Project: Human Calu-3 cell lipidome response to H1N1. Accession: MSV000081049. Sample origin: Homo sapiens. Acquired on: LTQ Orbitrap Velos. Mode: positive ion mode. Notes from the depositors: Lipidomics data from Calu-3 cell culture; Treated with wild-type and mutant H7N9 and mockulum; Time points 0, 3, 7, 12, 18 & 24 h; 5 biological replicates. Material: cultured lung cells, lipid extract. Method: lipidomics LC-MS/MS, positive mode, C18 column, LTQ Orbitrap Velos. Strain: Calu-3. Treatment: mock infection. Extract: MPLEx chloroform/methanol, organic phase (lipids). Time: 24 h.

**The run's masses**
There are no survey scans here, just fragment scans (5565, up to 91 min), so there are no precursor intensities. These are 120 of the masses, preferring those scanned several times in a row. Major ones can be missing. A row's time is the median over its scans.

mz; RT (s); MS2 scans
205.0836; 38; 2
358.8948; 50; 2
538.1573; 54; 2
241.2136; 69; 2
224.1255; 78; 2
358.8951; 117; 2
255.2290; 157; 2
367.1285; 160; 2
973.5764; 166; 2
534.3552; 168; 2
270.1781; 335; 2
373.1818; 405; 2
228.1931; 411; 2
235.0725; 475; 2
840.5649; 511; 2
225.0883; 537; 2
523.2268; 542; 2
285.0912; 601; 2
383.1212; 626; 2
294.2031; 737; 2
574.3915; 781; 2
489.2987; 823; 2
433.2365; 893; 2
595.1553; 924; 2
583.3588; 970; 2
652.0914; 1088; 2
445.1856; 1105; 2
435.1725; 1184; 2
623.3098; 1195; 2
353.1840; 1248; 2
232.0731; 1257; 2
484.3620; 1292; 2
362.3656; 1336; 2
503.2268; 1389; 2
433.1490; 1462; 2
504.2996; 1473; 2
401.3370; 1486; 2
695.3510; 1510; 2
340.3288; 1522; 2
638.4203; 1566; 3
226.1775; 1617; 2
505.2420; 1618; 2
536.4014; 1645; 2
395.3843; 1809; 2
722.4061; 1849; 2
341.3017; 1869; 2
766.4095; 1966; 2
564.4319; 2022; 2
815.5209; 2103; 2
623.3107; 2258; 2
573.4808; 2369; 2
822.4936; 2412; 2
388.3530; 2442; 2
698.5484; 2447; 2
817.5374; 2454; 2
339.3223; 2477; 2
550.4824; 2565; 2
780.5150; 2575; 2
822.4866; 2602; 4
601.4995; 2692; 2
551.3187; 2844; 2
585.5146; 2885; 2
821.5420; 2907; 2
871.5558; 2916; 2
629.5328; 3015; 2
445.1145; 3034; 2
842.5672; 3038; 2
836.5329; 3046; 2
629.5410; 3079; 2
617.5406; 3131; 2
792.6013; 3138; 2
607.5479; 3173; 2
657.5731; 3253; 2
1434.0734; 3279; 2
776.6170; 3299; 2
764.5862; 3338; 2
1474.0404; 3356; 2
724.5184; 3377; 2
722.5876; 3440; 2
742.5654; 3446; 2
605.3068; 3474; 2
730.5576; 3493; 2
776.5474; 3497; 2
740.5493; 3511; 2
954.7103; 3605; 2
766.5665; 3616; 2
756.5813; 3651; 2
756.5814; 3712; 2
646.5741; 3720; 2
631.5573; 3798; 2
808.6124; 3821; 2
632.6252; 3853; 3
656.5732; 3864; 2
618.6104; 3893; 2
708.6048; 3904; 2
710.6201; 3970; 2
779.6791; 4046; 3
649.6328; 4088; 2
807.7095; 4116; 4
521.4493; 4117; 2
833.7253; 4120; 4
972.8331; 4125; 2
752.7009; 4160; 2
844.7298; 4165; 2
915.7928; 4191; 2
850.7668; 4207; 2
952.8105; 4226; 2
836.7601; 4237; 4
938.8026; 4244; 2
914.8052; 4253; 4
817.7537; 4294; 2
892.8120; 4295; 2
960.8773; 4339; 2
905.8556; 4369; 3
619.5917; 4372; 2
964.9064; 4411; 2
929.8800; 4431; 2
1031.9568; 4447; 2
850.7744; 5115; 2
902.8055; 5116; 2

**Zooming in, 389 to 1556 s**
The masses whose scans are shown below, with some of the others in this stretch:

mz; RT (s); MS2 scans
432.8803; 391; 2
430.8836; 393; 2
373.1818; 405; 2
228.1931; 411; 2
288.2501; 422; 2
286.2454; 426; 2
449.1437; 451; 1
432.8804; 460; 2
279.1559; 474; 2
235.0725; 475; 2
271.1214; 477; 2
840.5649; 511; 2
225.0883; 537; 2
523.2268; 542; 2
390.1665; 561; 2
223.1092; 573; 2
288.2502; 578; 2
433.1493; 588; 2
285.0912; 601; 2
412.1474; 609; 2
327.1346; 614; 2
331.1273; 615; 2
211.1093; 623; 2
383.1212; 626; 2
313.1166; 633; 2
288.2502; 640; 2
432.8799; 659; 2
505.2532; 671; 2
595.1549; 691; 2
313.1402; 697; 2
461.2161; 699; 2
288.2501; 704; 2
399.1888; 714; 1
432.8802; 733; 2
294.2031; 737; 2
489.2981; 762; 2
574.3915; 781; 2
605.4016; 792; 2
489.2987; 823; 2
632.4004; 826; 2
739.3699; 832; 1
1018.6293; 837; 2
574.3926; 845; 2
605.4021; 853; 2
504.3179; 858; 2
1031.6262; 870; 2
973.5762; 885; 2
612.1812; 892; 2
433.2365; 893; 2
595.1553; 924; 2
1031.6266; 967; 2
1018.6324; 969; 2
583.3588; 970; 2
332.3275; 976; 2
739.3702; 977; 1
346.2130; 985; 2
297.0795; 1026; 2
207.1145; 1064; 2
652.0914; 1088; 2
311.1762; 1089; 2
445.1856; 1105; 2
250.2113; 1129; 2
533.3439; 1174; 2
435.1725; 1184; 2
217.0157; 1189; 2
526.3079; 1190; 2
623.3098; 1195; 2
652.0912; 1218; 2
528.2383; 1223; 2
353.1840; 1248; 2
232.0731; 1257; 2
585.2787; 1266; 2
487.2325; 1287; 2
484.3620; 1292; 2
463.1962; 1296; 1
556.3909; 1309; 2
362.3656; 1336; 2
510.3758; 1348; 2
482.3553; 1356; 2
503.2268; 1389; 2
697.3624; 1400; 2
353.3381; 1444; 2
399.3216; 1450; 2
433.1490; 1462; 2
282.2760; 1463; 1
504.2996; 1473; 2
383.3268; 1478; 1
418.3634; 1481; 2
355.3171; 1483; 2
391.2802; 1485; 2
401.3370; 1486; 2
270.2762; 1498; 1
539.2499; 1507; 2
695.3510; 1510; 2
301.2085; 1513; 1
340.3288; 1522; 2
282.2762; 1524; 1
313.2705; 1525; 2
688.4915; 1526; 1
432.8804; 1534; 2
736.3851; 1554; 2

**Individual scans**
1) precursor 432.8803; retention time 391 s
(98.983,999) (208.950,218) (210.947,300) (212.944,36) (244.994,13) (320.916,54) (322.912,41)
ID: Reads as inorganic or metal-containing ion. Estimated probability 0.80.

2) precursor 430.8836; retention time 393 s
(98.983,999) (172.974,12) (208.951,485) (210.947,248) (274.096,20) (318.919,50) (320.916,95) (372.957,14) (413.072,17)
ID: Reads as inorganic or metal-containing ion. Estimated probability 0.80.

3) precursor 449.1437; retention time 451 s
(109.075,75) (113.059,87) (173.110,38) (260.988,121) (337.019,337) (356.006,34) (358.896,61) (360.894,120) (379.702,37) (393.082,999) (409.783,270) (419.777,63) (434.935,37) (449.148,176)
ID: Mass differences fit C4H8 to 393.082. By mass alone: 109.075 C6H9N2+. No confident formula. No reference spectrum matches.

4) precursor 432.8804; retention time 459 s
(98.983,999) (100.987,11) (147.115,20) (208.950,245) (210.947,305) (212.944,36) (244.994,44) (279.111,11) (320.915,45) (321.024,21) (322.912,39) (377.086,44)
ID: Reads as inorganic or metal-containing ion. Estimated probability 0.80.

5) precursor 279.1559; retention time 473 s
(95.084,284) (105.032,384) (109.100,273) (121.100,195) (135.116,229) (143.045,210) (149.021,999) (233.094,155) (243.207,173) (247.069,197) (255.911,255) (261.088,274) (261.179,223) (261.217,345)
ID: No confident formula. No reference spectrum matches.

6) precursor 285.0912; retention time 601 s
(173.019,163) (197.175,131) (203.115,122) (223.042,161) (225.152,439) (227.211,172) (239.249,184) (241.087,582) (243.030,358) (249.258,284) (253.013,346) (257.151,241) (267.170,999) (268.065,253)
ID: Mass differences fit NH3 to 268.065. No confident formula. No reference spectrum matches.

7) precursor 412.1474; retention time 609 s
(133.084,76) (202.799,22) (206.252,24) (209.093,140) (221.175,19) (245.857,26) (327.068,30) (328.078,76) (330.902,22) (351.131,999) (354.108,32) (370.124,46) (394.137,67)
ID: Candidate ion formulas, none certain: C22H20F2N3O3+, score 0.32. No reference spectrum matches.

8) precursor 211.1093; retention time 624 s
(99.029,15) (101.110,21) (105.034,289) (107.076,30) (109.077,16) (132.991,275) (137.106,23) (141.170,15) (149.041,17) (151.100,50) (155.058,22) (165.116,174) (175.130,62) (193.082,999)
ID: Tentative composition C8H20O4P+. This scan alone may not settle the call. Much of the strong signal is not assigned to this ion.

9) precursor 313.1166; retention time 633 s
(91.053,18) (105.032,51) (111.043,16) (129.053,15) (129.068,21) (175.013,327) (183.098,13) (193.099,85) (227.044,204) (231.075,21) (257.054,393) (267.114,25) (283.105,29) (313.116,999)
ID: Mass differences fit C4H8 to 257.054. Candidate ion formulas, none certain: C15H18N2NaO4+, score 0.08. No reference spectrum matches.

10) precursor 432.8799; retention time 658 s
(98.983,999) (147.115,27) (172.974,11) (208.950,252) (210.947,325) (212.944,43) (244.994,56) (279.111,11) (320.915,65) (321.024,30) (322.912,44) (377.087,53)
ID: Reads as inorganic or metal-containing ion. Estimated probability 0.80.

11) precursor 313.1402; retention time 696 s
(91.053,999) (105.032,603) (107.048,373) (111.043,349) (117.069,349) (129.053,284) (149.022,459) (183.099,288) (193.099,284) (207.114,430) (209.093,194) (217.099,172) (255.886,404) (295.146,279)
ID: No confident formula. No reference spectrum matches.

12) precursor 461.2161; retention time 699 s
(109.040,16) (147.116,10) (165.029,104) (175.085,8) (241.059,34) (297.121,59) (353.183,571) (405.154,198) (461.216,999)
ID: Mass differences fit C4H8 to 405.154. Candidate ion formulas, none certain: C24H30N4NaO4+, score 0.09. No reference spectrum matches.

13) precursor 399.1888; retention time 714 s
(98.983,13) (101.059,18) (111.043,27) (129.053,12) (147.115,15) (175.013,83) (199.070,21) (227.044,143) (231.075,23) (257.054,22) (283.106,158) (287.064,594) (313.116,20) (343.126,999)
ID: Mass differences fit C4H8 to 343.126. Candidate ion formulas, none certain: C20H28N2NaO5+, score 0.11. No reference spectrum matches.

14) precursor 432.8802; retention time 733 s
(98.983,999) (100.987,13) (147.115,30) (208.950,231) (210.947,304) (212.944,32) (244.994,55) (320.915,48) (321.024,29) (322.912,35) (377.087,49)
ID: Reads as inorganic or metal-containing ion. Estimated probability 0.80.

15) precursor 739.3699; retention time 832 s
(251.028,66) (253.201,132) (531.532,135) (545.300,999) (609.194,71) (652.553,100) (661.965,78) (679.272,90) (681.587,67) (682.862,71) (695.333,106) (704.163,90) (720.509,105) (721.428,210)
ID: Tentative composition C42H51N4O8+. Estimated probability 0.55.
Fragment ions: 695.333 C41H47N2O8+ (CH4N2 lost)

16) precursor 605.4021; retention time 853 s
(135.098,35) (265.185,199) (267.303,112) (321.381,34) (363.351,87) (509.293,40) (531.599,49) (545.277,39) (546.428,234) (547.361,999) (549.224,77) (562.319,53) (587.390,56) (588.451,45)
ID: Tentative composition C33H58NaO8+. Estimated probability 0.61.
Fragment ions: 267.303 C19H39+; 587.390 C33H56NaO7+ (H2O lost)

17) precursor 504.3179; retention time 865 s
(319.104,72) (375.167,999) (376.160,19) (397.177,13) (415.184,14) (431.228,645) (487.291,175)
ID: Mass differences fit NH3 to 487.291. Candidate ion formulas, none certain: C26H50NO4S2+, score 0.26. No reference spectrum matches.

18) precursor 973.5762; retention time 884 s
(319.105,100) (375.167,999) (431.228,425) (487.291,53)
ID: Tentative composition C54H82N2NaO12+. This scan alone may not settle the call. Estimated probability 0.74.
Fragment ions: 319.105 C17H16N2NaO3+; 375.167 C21H24N2NaO3+

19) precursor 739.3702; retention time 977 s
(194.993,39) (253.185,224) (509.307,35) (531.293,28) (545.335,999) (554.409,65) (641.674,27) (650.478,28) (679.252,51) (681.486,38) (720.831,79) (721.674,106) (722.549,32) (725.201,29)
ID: Tentative composition C42H51N4O8+.

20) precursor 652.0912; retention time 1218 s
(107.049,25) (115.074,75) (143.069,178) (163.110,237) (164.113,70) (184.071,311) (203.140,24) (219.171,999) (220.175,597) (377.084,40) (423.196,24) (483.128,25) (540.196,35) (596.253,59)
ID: Best formula C23H23BrFN9O8 as [M+H]+; not identified further.
Fragment ions: 184.071 C7H10N3O3+

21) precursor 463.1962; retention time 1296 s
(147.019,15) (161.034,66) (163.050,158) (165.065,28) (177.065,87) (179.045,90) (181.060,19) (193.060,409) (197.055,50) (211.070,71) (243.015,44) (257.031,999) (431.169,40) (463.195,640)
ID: Candidate ion formulas, none certain: C18H32N4O8P+, score 0.08. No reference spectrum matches.

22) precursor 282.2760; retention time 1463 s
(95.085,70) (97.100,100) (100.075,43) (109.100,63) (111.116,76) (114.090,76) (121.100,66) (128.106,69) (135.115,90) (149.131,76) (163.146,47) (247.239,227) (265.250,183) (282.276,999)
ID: Mass differences fit NH3 to 265.250, H2O + NH3 to 247.239. No confident formula. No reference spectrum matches.

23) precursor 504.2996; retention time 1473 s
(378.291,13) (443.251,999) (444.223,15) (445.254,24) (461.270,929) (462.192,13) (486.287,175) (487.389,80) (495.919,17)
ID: Mass differences fit H2O to 486.287. No confident formula. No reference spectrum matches.

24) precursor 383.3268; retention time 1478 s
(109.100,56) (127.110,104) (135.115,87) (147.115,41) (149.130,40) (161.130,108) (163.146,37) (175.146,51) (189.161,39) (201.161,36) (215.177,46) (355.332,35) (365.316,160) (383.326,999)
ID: Mass differences fit H2O to 365.316, CO to 355.332. No confident formula. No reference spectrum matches.

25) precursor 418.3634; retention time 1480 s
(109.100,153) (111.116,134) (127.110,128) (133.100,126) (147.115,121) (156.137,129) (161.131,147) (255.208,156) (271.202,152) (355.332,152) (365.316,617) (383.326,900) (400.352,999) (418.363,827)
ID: Mass differences fit H2O to 400.352, H2O + NH3 to 383.326. Candidate ion formulas, none certain: C22H48N3O4+, score 0.73. If right, neutral C22H47N3O4, [M+H]+. Assuming C22H48N3O4+: assigned product ions: 400.352 C22H46N3O3+, 383.326 C22H43N2O3+, 365.316 C22H41N2O2+, 355.332 C21H43N2O2+. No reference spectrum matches.

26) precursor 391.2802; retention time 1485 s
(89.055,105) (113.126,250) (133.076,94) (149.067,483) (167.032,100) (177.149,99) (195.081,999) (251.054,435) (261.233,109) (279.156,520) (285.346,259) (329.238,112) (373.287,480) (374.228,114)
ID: By mass alone: 133.076 C8H9N2+. Candidate ion formulas, none certain: C19H39N2O6+, score 0.17. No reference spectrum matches.

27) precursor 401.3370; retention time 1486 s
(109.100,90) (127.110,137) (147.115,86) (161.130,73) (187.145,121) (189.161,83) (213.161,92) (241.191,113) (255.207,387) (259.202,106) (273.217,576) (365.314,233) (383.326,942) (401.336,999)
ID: Mass differences fit H2O to 383.326, 2 H2O to 365.314. Candidate ion formulas, none certain: C22H45N2O4+, score 0.87. If right, neutral C22H44N2O4, [M+H]+. Assuming C22H45N2O4+: fragments: 383.326 C22H43N2O3+, 365.314 C22H41N2O2+, 273.217 C14H29N2O3+, 259.202 C13H27N2O3+, 255.207 C14H27N2O2+, 241.191 C13H25N2O2+. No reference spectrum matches.

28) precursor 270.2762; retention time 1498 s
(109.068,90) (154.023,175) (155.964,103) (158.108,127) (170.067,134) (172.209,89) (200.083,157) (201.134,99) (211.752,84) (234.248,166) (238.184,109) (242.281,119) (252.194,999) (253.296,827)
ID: Mass differences fit CO to 242.281. No confident formula. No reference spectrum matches.

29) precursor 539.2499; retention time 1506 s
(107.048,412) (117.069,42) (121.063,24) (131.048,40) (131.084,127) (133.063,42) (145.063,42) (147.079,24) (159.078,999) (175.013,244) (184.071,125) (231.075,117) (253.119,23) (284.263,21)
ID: Likely Siponimod, CCc1cc(C(C)=NOCc2ccc(C3CCCCC3)c(C(F)(F)F)c2)ccc1CN1CC(C(=O)O)C1 (C29H35F3N2O3, [M+Na]+). This scan alone may not settle the call. Estimated probability 0.87.
Structure candidates for C29H35F3N2O3 [M+Na]+, most likely first: Siponimod, CCc1cc(C(C)=NOCc2ccc(C3CCCCC3)c(C(F)(F)F)c2)ccc1CN1CC(C(=O)O)C1 87%; something else 13%
Fragment ions: 133.063 C7H10NaO+

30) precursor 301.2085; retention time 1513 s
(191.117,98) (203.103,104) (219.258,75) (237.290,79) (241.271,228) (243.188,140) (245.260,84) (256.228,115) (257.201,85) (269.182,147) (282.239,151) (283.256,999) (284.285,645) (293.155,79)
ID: Mass differences fit CH4O to 269.182. No confident formula. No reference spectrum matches.

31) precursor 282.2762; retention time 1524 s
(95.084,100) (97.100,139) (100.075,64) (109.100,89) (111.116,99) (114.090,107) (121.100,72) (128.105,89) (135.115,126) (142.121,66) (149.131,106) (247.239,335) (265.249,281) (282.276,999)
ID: Mass differences fit NH3 to 265.249, H2O + NH3 to 247.239. No confident formula. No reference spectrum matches.

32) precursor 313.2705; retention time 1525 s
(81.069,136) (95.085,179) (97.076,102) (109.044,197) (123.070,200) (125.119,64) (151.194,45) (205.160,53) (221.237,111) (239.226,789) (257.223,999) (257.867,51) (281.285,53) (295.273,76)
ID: By mass alone: 97.076 C5H9N2+, 95.085 C7H11+. No confident formula. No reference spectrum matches.

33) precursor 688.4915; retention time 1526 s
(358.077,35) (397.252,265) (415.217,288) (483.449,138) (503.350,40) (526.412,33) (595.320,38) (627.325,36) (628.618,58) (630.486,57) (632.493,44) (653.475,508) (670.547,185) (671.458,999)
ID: Tentative composition C37H71NO8P+. This scan alone may not settle the call.

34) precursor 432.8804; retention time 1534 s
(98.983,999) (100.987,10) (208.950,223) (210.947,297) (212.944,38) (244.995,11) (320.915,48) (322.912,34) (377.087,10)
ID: Reads as inorganic or metal-containing ion. Estimated probability 0.80.

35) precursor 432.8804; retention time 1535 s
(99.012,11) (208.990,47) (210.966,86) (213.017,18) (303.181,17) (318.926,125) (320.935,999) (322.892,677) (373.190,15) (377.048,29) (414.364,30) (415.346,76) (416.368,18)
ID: Reads as inorganic or metal-containing ion. This scan alone may not settle the call. Estimated probability 0.77.

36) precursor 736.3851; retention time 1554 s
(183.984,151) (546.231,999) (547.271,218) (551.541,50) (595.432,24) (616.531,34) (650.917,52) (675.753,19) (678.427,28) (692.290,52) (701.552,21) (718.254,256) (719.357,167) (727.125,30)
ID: Mass differences fit NH3 to 719.357. Candidate ion formulas, none certain: C46H58NO3S2+, score 0.58; C33H58N3O15+, score 0.31. Assuming C46H58NO3S2+: fragments: 719.357 C46H55O3S2+, 547.271 C34H43O2S2+, 546.231 C36H36NS2+. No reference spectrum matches.

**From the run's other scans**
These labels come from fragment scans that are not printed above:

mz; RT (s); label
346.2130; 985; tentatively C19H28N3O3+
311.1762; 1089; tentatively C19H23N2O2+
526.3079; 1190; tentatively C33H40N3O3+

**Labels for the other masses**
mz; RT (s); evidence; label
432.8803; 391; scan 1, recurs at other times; probably an inorganic or metal-containing ion (perhaps background, or a peak's tail)
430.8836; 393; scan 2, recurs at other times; probably an inorganic or metal-containing ion (perhaps background, or a peak's tail)
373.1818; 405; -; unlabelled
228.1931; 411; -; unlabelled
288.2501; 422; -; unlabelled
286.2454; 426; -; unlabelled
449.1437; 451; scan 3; unlabelled
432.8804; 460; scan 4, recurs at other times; probably an inorganic or metal-containing ion (perhaps background, or a peak's tail)
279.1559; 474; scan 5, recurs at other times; unlabelled (perhaps background, or a peak's tail)
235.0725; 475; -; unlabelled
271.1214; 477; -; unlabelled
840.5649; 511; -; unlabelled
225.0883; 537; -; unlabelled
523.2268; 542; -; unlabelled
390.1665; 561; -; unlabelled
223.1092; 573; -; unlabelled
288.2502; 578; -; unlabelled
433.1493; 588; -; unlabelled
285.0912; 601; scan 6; unlabelled
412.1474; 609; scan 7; unlabelled
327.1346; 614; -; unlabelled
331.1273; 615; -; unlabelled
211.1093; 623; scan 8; tentatively C8H20O4P+ (the spectrum may be mixed)
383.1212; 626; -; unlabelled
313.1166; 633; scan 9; unlabelled
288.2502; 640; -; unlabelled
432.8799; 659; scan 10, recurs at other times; probably an inorganic or metal-containing ion (perhaps background, or a peak's tail)
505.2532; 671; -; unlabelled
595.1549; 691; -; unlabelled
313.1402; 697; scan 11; unlabelled
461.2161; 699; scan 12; unlabelled
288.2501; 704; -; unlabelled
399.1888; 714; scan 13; unlabelled
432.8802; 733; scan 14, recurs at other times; probably an inorganic or metal-containing ion (perhaps background, or a peak's tail)
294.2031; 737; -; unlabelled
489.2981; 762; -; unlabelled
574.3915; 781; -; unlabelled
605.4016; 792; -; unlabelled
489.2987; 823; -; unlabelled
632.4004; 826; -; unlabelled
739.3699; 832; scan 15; tentatively C42H51N4O8+
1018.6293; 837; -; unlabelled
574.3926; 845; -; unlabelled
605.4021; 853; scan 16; tentatively C33H58NaO8+
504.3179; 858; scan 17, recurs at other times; unlabelled (perhaps background, or a peak's tail)
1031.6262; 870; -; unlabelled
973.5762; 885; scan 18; tentatively C54H82N2NaO12+
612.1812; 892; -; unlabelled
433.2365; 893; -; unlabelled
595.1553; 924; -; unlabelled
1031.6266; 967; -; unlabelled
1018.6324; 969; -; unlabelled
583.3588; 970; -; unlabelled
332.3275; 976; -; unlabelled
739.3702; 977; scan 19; tentatively C42H51N4O8+
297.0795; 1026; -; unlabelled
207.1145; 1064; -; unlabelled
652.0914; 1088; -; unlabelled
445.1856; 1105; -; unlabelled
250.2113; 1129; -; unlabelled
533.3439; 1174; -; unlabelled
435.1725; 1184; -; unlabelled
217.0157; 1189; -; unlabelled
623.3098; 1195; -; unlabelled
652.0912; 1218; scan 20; probably C23H23BrFN9O8 [M+H]+
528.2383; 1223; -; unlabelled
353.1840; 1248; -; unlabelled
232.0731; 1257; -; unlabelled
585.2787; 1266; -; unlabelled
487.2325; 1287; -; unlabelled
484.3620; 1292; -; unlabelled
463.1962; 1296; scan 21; unlabelled
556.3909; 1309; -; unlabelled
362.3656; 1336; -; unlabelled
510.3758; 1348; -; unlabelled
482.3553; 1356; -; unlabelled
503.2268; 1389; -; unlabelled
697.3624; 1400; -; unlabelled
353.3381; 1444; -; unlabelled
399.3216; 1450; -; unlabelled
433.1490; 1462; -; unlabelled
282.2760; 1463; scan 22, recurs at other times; unlabelled (perhaps background, or a peak's tail)
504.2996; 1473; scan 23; unlabelled
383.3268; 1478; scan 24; unlabelled
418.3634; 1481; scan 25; unlabelled
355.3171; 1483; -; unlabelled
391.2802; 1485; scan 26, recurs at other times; unlabelled (perhaps background, or a peak's tail)
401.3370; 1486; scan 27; unlabelled
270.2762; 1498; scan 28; unlabelled
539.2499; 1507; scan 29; likely Siponimod, C29H35F3N2O3 [M+Na]+
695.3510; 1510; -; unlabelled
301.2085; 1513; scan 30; unlabelled
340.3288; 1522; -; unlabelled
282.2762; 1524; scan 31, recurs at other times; unlabelled (perhaps background, or a peak's tail)
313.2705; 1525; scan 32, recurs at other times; unlabelled (perhaps background, or a peak's tail)
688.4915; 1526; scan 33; tentatively C37H71NO8P+
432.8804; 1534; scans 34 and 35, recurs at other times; probably an inorganic or metal-containing ion (perhaps background, or a peak's tail)
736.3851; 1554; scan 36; unlabelled